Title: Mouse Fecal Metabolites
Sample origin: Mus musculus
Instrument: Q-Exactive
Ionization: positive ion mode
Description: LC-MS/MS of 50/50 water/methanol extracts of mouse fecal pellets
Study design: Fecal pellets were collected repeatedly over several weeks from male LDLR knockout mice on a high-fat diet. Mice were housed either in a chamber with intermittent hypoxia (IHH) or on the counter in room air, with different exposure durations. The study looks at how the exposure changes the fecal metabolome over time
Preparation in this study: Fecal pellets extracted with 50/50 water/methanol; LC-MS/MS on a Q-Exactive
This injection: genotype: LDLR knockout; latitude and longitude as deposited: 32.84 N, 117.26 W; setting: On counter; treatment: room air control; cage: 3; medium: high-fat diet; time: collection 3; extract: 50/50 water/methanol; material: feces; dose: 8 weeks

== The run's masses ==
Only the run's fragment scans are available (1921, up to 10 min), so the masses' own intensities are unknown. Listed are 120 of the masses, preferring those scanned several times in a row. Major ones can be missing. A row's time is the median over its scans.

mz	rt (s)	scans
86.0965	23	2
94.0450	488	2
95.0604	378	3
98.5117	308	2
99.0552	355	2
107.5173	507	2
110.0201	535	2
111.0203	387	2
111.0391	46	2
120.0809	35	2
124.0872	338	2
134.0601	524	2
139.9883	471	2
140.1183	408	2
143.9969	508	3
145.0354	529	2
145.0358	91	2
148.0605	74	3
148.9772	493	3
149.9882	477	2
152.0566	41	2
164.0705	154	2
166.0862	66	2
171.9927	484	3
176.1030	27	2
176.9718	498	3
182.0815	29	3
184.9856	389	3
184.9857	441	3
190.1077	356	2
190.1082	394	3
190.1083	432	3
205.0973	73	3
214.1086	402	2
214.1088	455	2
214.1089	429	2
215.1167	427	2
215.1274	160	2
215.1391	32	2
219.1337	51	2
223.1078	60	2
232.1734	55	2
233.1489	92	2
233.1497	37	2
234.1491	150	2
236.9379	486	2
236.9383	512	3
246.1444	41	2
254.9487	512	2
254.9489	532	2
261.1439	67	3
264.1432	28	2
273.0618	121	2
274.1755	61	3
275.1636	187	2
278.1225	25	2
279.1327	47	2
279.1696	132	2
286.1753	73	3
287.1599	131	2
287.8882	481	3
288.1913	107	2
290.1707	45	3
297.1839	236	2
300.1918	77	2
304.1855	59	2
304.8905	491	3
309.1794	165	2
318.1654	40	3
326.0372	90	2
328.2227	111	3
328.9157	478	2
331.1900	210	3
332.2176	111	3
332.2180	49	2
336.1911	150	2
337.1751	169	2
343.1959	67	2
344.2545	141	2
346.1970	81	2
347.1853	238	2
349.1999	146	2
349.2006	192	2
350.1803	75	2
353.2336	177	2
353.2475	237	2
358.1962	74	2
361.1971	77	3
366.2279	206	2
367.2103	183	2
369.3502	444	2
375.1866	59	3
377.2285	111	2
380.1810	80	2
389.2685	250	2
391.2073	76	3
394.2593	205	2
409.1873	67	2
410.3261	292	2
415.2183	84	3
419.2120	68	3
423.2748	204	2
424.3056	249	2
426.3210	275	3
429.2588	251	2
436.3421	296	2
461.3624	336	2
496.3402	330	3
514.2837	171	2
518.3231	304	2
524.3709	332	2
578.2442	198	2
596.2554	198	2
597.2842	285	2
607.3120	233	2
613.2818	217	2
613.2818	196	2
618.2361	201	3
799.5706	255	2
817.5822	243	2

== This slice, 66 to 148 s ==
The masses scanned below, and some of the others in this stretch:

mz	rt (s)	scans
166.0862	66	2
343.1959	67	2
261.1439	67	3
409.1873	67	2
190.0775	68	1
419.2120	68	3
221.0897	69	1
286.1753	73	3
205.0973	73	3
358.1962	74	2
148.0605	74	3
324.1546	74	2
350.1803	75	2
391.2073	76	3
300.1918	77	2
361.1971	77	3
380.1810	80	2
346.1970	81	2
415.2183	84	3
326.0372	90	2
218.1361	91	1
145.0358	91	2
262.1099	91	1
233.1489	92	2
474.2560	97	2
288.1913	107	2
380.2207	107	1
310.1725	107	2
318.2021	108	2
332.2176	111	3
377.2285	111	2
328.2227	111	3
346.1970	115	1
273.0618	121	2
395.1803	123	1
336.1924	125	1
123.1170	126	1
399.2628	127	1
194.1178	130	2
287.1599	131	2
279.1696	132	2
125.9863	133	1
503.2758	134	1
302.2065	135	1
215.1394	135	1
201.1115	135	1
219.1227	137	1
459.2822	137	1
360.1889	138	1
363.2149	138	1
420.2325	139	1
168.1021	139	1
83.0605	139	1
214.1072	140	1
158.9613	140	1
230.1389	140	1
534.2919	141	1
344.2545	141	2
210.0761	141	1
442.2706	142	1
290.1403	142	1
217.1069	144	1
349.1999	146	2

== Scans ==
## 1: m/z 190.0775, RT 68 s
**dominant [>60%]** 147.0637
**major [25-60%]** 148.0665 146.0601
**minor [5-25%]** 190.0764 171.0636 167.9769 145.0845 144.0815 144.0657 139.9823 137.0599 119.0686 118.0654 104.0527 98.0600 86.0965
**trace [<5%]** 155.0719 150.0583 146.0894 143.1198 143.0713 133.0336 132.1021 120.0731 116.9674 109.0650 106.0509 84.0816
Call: Reads as siloxane background ion.

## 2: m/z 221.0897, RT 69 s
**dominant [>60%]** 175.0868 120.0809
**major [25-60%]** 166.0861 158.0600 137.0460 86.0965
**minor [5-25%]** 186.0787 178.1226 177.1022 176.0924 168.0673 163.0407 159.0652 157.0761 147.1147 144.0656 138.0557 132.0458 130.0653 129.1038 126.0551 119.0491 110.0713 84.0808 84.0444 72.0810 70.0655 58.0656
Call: Fragments with one fitting formula: 144.0656 C6H10NO3+, 138.0557 C7H8NO2+, 120.0809 C8H10N+, 86.0965 C5H12N+, 84.0808 C5H10N+, 84.0444 C4H6NO+, 72.0810 C4H10N+, 70.0655 C4H8N+, 58.0656 C3H8N+.

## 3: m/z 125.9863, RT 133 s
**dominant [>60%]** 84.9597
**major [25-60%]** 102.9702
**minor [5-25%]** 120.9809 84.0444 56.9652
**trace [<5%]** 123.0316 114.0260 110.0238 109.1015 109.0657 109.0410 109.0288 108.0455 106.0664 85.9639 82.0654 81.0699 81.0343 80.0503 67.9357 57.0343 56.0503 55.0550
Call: Probably not a sample metabolite as such: calcium adduct ion, CaC3H4NO2+.

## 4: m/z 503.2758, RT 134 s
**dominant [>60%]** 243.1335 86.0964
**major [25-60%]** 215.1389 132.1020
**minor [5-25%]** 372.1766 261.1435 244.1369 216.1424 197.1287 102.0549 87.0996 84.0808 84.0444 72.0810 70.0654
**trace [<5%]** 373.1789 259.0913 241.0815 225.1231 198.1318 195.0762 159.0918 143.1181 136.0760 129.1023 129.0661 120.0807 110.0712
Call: Best ion formula, uncertain: C22H39N4O9+.
Possible structures for C22H38N4O9 [M+H]+ (probability): CC(C)CC(N)C(=O)NC(CCC(=O)O)C(=O)NC(CCC(=O)O)C(=O)NC(CC(C)C)C(=O)O (0.07) | CCC(C)C(NC(=O)C(CCC(=O)O)NC(=O)C(CCC(=O)O)NC(=O)C(N)CC(C)C)C(=O)O (in silico) (0.03) | none of these (0.90)
Annotated peaks: 372.1766 C16H26N3O7+ | 261.1435 C11H21N2O5+ | 243.1335 C11H19N2O4+ | 215.1389 C10H19N2O3+ | 197.1287 C10H17N2O2+ | 132.1020 C6H14NO2+ | 129.1023 C6H13N2O+ | 102.0549 C4H8NO2+ | 86.0964 C5H12N+ | 84.0808 C5H10N+ | 84.0444 C4H6NO+ | 72.0810 C4H10N+ | 70.0654 C4H8N+

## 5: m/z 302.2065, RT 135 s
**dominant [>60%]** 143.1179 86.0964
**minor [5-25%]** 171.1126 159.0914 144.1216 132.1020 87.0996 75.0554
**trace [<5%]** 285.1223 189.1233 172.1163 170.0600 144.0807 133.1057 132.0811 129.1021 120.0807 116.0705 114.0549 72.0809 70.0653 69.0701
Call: Likely formula C14H27N3O4 ([M+H]+, ion C14H28N3O4+).
Possible structures for C14H27N3O4 [M+H]+ (probability): Gly-Ile-Ile, CCC(C)C(NC(=O)C(NC(=O)CN)C(C)CC)C(=O)O (0.17) | Gly-Leu-Ile, CCC(C)C(NC(=O)C(CC(C)C)NC(=O)CN)C(=O)O (0.05) | Gly-Ile-Leu, CCC(C)C(NC(=O)CN)C(=O)NC(CC(C)C)C(=O)O (0.04) | none of these (0.74)
Annotated peaks: 189.1233 C8H17N2O3+ | 171.1126 C8H15N2O2+ | 159.0914 C10H11N2+ | 143.1179 C7H15N2O+ | 132.1020 C6H14NO2+ | 86.0964 C5H12N+ | 75.0554 C2H7N2O+

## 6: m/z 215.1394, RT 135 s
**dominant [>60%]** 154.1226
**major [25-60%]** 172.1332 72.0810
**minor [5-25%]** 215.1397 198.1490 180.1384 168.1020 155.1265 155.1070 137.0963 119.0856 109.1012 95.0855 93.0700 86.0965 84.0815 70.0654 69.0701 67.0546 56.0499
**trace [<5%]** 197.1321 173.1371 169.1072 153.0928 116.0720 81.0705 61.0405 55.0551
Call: Likely Dethiobiotin, CC1NC(=O)NC1CCCCCC(=O)O (C10H18N2O3, [M+H]+).
Possible structures for C10H18N2O3 [M+H]+ (probability): Dethiobiotin, CC1NC(=O)NC1CCCCCC(=O)O (0.75) | none of these (0.25)
Annotated peaks: 215.1397 C10H19N2O3+ (precursor) | 172.1332 C9H18NO2+ (HNCO lost) | 168.1020 C9H14NO2+ (CH5NO lost) | 155.1070 C9H15O2+ (CH4N2O lost) | 154.1226 C9H16NO+ (CH3NO2 lost) | 137.0963 C9H13O+ (CH6N2O2 lost) | 119.0856 C9H11+ | 109.1012 C8H13+ | 95.0855 C7H11+ | 93.0700 C7H9+ | 86.0965 C5H12N+ | 84.0815 C5H10N+ | 72.0810 C4H10N+ | 70.0654 C4H8N+ | 69.0701 C5H9+ | 67.0546 C5H7+ | 56.0499 C3H6N+

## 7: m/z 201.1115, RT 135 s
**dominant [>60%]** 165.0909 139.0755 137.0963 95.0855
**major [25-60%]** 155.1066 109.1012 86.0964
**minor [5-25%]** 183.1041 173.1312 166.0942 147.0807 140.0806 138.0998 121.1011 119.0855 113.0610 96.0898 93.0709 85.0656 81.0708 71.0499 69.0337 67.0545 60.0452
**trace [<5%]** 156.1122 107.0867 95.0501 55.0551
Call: Mass differences fit 2 H2O to 165.0909, CH2O2 to 155.1066, 3 H2O to 147.0807, CH2O2 + H2O to 137.0963. Fragments with one fitting formula: 121.1011 C9H13+, 109.1012 C8H13+, 95.0855 C7H11+, 93.0709 C7H9+, 85.0656 C5H9O+, 81.0708 C6H9+, 71.0499 C4H7O+, 67.0545 C5H7+.

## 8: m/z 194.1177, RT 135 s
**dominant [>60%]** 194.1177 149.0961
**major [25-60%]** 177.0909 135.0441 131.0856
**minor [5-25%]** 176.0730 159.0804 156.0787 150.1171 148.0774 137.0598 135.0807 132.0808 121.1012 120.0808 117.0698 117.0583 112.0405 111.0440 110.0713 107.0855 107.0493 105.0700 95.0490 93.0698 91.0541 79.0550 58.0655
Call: Likely formula C11H15NO2 ([M+H]+, ion C11H16NO2+).
Annotated peaks: 194.1177 C11H16NO2+ (precursor) | 177.0909 C11H13O2+ (NH3 lost) | 159.0804 C11H11O+ (H2O + NH3 lost) | 149.0961 C10H13O+ (CH3NO lost) | 137.0598 C8H9O2+ (C3H7N lost) | 135.0807 C9H11O+ (C2H5NO lost) | 135.0441 C8H7O2+ (C3H9N lost) | 132.0808 C9H10N+ (C2H6O2 lost) | 131.0856 C10H11+ (CH5NO2 lost) | 121.1012 C9H13+ (C2H3NO2 lost) | 120.0808 C8H10N+ (C3H6O2 lost) | 117.0698 C9H9+ (C2H7NO2 lost) | 112.0405 C5H6NO2+ (C6H10 lost) | 111.0440 C6H7O2+ (C5H9N lost) | 107.0855 C8H11+ (C3H5NO2 lost) | 107.0493 C7H7O+ (C4H9NO lost) | 105.0700 C8H9+ (C3H7NO2 lost) | 95.0490 C6H7O+ (C5H9NO lost) | 93.0698 C7H9+ | 91.0541 C7H7+ | 79.0550 C6H7+ | 58.0655 C3H8N+

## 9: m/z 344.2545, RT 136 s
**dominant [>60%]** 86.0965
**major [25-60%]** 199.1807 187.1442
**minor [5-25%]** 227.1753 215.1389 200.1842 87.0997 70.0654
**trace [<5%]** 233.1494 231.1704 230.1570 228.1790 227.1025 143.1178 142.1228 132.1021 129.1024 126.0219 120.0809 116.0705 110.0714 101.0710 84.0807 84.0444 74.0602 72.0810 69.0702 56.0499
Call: Likely formula C17H33N3O4 ([M+H]+, ion C17H34N3O4+).
Possible structures for C17H33N3O4 [M+H]+ (probability): Leu-Leu-Val, CC(C)CC(N)C(=O)NC(CC(C)C)C(=O)NC(C(=O)O)C(C)C (0.05) | Ile-Leu-Val, CCC(C)C(N)C(=O)NC(CC(C)C)C(=O)NC(C(=O)O)C(C)C (0.03) | Leu-Ile-Val, CCC(C)C(NC(=O)C(N)CC(C)C)C(=O)NC(C(=O)O)C(C)C (0.03) | none of these (0.89)
Annotated peaks: 231.1704 C11H23N2O3+ | 227.1753 C12H23N2O2+ | 215.1389 C10H19N2O3+ | 199.1807 C11H23N2O+ | 187.1442 C9H19N2O2+ | 101.0710 C4H9N2O+ | 86.0965 C5H12N+ | 72.0810 C4H10N+ | 70.0654 C4H8N+

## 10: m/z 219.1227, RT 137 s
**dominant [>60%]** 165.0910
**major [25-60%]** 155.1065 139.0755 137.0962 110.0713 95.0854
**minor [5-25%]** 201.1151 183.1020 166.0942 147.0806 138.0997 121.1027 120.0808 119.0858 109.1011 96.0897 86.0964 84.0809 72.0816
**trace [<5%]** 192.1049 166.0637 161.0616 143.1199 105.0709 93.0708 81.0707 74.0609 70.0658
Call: Mass differences fit 2 H2O to 183.1020, 3 H2O to 165.0910, CH2O2 + H2O to 155.1065. Fragments with one fitting formula: 120.0808 C8H10N+, 109.1011 C8H13+, 95.0854 C7H11+, 86.0964 C5H12N+, 84.0809 C5H10N+, 72.0816 C4H10N+.

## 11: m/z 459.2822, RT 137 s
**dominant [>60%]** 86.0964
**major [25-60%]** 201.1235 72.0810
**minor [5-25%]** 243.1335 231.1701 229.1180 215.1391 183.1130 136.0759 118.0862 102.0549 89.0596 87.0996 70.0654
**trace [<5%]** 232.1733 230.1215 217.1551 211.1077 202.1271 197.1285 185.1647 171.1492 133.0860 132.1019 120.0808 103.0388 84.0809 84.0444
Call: Best ion formula, uncertain: C21H39N4O7+.
Annotated peaks: 243.1335 C11H19N2O4+ | 231.1701 C11H23N2O3+ | 229.1180 C10H17N2O4+ | 217.1551 C10H21N2O3+ | 215.1391 C10H19N2O3+ | 211.1077 C10H15N2O3+ | 201.1235 C9H17N2O3+ | 185.1647 C10H21N2O+ | 183.1130 C9H15N2O2+ | 136.0759 C8H10NO+ | 133.0860 C6H13O3+ | 120.0808 C8H10N+ | 118.0862 C5H12NO2+ | 102.0549 C4H8NO2+ | 89.0596 C4H9O2+ | 86.0964 C5H12N+ | 84.0444 C4H6NO+ | 72.0810 C4H10N+ | 70.0654 C4H8N+

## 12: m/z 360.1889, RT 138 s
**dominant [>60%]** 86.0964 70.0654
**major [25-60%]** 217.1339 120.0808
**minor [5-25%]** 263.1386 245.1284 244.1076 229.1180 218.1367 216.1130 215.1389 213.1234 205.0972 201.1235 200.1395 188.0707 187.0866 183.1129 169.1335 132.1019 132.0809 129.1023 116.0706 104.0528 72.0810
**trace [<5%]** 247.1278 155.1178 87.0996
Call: Tentatively Phe-Pro-Pro, NC(Cc1ccccc1)C(=O)N1CCCC1C(=O)N1CCCC1C(=O)O or a related isomer (C19H25N3O4, [M+H]+). This scan alone may not settle the call.
Annotated peaks: 263.1386 C14H19N2O3+ (C5H7NO lost) | 245.1284 C14H17N2O2+ | 244.1076 C13H14N3O2+ | 229.1180 C10H17N2O4+ | 217.1339 C13H17N2O+ | 216.1130 C12H14N3O+ | 215.1389 C10H19N2O3+ | 213.1234 C10H17N2O3+ | 205.0972 C11H13N2O2+ | 201.1235 C9H17N2O3+ | 200.1395 C9H18N3O2+ | 188.0707 C11H10NO2+ | 187.0866 C11H11N2O+ | 183.1129 C9H15N2O2+ | 169.1335 C9H17N2O+ | 155.1178 C8H15N2O+ | 132.1019 C6H14NO2+ | 132.0809 C9H10N+ | 129.1023 C6H13N2O+ | 120.0808 C8H10N+ | 116.0706 C5H10NO2+ | 86.0964 C5H12N+ | 72.0810 C4H10N+ | 70.0654 C4H8N+

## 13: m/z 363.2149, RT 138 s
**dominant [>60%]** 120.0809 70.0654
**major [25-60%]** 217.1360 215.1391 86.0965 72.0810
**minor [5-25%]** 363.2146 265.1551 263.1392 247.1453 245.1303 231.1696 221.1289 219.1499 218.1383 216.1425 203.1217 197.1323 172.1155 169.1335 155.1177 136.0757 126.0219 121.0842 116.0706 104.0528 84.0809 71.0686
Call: Likely formula C16H30N2O7 ([M+H]+, ion C16H31N2O7+). This scan alone may not settle the call.
Annotated peaks: 363.2146 C16H31N2O7+ (precursor) | 265.1551 C14H21N2O3+ | 263.1392 C14H19N2O3+ | 247.1453 C14H19N2O2+ | 245.1303 C14H17N2O2+ | 231.1696 C11H23N2O3+ | 219.1499 C13H19N2O+ | 215.1391 C10H19N2O3+ | 197.1323 C15H17+ | 169.1335 C9H17N2O+ | 155.1177 C8H15N2O+ | 136.0757 C8H10NO+ | 120.0809 C8H10N+ | 116.0706 C5H10NO2+ | 86.0965 C5H12N+ | 84.0809 C5H10N+ | 72.0810 C4H10N+ | 70.0654 C4H8N+

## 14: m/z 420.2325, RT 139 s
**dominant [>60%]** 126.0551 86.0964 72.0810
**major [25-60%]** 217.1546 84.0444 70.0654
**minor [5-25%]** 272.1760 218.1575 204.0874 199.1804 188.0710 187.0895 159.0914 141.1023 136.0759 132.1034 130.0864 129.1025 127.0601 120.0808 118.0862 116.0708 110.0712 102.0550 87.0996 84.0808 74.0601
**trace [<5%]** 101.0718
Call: Mass differences fit C8H13NO5 to 217.1546. Fragments with one fitting formula: 159.0914 C10H11N2+, 120.0808 C8H10N+, 118.0862 C5H12NO2+, 116.0708 C5H10NO2+, 102.0550 C4H8NO2+, 86.0964 C5H12N+, 84.0808 C5H10N+, 84.0444 C4H6NO+, 74.0601 C3H8NO+, 72.0810 C4H10N+, 70.0654 C4H8N+.

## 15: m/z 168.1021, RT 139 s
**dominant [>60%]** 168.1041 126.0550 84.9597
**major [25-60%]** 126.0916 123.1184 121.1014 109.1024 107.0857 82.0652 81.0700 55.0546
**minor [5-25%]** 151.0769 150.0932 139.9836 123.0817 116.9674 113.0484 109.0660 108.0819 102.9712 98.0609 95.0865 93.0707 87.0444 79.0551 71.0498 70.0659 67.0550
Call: Mass differences fit C2H2O to 126.0916, C3H6 to 126.0550, CH3NO to 123.0817, C2H5NO2 to 93.0707. Fragments with one fitting formula: 121.1014 C9H13+, 109.1024 C8H13+, 109.0660 C7H9O+, 108.0819 C7H10N+, 107.0857 C8H11+, 98.0609 C5H8NO+, 95.0865 C7H11+, 93.0707 C7H9+, 87.0444 C4H7O2+, 82.0652 C5H8N+, 81.0700 C6H9+, 79.0551 C6H7+, 71.0498 C4H7O+, 70.0659 C4H8N+, 67.0550 C5H7+, 55.0546 C4H7+.

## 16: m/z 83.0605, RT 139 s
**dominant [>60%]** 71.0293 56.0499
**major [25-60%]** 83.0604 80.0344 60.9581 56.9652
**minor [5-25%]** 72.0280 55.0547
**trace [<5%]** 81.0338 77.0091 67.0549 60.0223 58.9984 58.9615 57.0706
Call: Composition C4H7N2+; not identified further. This scan alone may not settle the call. Much of the strong signal is not assigned to this ion.

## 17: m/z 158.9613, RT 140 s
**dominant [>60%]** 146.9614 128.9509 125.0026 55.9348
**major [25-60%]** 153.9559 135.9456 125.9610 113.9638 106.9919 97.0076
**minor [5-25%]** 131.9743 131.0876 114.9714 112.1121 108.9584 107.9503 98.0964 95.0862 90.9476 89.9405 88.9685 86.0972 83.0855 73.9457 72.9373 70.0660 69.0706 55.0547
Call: Reads as salt cluster ion.

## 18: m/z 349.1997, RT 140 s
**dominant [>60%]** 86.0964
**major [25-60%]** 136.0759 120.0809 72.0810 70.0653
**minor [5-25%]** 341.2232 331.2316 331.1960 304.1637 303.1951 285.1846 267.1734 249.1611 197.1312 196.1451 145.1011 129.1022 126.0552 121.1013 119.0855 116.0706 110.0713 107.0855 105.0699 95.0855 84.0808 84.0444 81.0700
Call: Mass differences fit CH2O2 + H2O to 285.1846. Fragments with one fitting formula: 145.1011 C11H13+, 121.1013 C9H13+, 120.0809 C8H10N+, 119.0855 C9H11+, 116.0706 C5H10NO2+, 107.0855 C8H11+, 105.0699 C8H9+, 95.0855 C7H11+, 86.0964 C5H12N+, 84.0808 C5H10N+, 84.0444 C4H6NO+, 81.0700 C6H9+, 72.0810 C4H10N+, 70.0653 C4H8N+.

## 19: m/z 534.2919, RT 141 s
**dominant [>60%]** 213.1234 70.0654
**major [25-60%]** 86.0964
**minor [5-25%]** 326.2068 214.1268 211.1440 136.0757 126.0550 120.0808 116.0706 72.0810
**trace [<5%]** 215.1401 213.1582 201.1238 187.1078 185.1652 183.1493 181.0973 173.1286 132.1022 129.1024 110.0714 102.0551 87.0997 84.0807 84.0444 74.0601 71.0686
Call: Likely formula C26H39N5O7 ([M+H]+, ion C26H40N5O7+). This scan alone may not settle the call.
Annotated peaks: 326.2068 C16H28N3O4+ | 215.1401 C10H19N2O3+ | 213.1234 C10H17N2O3+ | 211.1440 C11H19N2O2+ | 183.1493 C10H19N2O+ | 136.0757 C8H10NO+ | 126.0550 C6H8NO2+ | 120.0808 C8H10N+ | 116.0706 C5H10NO2+ | 86.0964 C5H12N+ | 84.0444 C4H6NO+ | 72.0810 C4H10N+ | 70.0654 C4H8N+

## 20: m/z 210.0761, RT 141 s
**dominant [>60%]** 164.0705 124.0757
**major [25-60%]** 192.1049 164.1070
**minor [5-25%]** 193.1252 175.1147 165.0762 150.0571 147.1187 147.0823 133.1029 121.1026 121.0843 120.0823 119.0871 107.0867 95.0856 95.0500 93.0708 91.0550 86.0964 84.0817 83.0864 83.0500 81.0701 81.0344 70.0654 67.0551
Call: Likely formula C10H11NO4 ([M+H]+, ion C10H12NO4+).
Annotated peaks: 164.0705 C9H10NO2+ (CH2O2 lost) | 124.0757 C7H10NO+ (C3H2O3 lost) | 107.0867 C8H11+ | 95.0856 C7H11+ | 95.0500 C6H7O+ | 93.0708 C7H9+ | 91.0550 C7H7+ | 83.0500 C5H7O+ | 81.0701 C6H9+ | 81.0344 C5H5O+ | 70.0654 C4H8N+ | 67.0551 C5H7+

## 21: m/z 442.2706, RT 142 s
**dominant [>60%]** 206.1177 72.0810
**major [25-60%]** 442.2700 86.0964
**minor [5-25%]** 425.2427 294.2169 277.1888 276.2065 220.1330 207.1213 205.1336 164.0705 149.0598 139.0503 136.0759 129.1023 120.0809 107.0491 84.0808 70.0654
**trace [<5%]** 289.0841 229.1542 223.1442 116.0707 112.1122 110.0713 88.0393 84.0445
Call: Likely formula C25H35N3O4 ([M+H]+, ion C25H36N3O4+). Class: Phenols.
Possible structures for C25H35N3O4 [M+H]+ (probability): NCCCCN(CCCNC(=O)CCc1ccc(O)cc1)C(=O)CCc1ccc(O)cc1 (in silico) (0.09) | O=C(CCc1ccc(O)cc1)NCCCCNCCCNC(=O)CCc1ccc(O)cc1 (in silico) (0.05) | none of these (0.86)
Annotated peaks: 442.2700 C25H36N3O4+ (precursor) | 425.2427 C25H33N2O4+ (NH3 lost) | 294.2169 C16H28N3O2+ | 276.2065 C16H26N3O+ | 229.1542 C11H21N2O3+ | 220.1330 C13H18NO2+ | 206.1177 C12H16NO2+ | 205.1336 C12H17N2O+ | 164.0705 C9H10NO2+ | 149.0598 C9H9O2+ | 139.0503 C6H7N2O2+ | 136.0759 C8H10NO+ | 129.1023 C6H13N2O+ | 120.0809 C8H10N+ | 116.0707 C5H10NO2+ | 112.1122 C7H14N+ | 110.0713 C5H8N3+ | 107.0491 C7H7O+ | 86.0964 C5H12N+ | 84.0808 C5H10N+ | 84.0445 C4H6NO+ | 72.0810 C4H10N+ | 70.0654 C4H8N+

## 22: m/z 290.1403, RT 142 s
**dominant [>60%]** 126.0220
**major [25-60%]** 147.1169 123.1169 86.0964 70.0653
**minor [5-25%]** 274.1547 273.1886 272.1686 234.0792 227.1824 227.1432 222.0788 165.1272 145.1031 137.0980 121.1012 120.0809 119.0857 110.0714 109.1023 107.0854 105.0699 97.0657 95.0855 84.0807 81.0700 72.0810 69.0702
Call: Likely formula C13H23NO4S ([M+H]+, ion C13H24NO4S+).
Possible structures for C13H23NO4S [M+H]+ (probability): CC(C)=CCCC(C)=CCC(=O)NCCS(=O)(=O)O (in silico) (0.17) | none of these (0.83)
Annotated peaks: 234.0792 C9H16NO4S+ (C4H8 lost) | 222.0788 C8H16NO4S+ (C5H8 lost) | 165.1272 C11H17O+ | 147.1169 C11H15+ | 126.0220 C2H8NO3S+ | 123.1169 C9H15+ | 121.1012 C9H13+ | 120.0809 C8H10N+ | 119.0857 C9H11+ | 109.1023 C8H13+ | 107.0854 C8H11+ | 105.0699 C8H9+ | 97.0657 C6H9O+ | 95.0855 C7H11+ | 86.0964 C5H12N+ | 84.0807 C5H10N+ | 81.0700 C6H9+ | 72.0810 C4H10N+ | 70.0653 C4H8N+ | 69.0702 C5H9+

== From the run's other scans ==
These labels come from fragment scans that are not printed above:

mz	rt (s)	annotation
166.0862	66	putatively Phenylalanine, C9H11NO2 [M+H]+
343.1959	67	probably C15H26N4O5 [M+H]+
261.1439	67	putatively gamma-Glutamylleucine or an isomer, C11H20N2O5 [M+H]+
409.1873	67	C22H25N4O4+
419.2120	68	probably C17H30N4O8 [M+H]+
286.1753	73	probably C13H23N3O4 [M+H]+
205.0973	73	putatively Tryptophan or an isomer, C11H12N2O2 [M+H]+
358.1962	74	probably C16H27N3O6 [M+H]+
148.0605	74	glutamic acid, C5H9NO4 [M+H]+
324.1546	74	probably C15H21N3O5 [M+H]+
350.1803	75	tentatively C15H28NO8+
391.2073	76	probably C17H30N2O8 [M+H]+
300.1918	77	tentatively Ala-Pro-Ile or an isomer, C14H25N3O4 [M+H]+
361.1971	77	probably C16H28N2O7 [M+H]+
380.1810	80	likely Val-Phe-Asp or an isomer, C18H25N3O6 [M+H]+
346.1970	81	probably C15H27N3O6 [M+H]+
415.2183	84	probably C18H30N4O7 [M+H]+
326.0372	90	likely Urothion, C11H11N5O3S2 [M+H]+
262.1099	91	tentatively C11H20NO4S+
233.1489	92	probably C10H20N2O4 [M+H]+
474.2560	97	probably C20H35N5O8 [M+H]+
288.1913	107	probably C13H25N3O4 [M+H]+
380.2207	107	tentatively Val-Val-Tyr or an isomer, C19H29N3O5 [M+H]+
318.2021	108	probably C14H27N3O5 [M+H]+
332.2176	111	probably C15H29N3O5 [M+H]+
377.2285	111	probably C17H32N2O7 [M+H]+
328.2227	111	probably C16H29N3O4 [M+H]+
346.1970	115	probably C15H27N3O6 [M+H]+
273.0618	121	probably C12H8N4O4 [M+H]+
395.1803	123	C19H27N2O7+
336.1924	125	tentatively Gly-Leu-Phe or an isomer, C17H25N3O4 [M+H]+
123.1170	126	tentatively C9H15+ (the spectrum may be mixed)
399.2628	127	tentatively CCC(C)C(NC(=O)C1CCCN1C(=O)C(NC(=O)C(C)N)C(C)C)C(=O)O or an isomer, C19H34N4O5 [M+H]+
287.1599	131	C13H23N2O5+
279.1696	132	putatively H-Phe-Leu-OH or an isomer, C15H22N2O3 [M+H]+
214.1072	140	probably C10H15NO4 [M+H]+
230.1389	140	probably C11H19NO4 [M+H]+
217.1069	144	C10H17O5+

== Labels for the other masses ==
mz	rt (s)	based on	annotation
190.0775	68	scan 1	probably a siloxane background ion
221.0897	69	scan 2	unassigned
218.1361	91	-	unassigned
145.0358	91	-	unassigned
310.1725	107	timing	probably [M+Na]+ of the molecule that gives 288.1913 (C13H25N3O4)
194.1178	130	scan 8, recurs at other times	probably C11H15NO2 [M+H]+ (perhaps background, or a peak's tail)
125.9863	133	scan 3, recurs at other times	probably a calcium adduct ion (perhaps background, or a peak's tail)
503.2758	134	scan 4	tentatively C22H39N4O9+
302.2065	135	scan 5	probably C14H27N3O4 [M+H]+
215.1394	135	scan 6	likely Dethiobiotin, C10H18N2O3 [M+H]+
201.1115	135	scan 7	unassigned
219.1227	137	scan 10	unassigned
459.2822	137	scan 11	tentatively C21H39N4O7+
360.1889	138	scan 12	tentatively Phe-Pro-Pro or an isomer, C19H25N3O4 [M+H]+
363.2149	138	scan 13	probably C16H30N2O7 [M+H]+
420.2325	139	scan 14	unassigned
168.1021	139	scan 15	unassigned
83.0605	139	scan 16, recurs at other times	probably C4H7N2+ (the spectrum may be mixed) (perhaps background, or a peak's tail)
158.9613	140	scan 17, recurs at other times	probably a salt cluster ion (perhaps background, or a peak's tail)
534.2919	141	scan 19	probably C26H39N5O7 [M+H]+
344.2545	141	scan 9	probably C17H33N3O4 [M+H]+
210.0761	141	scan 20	probably C10H11NO4 [M+H]+
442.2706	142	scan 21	probably C25H35N3O4 [M+H]+
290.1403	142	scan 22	probably C13H23NO4S [M+H]+
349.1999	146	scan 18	unassigned

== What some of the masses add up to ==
- At 107 s, 2 masses probably come from one molecule, C13H25N3O4: 288.1913 [M+H]+ and 310.1725 [M+Na]+.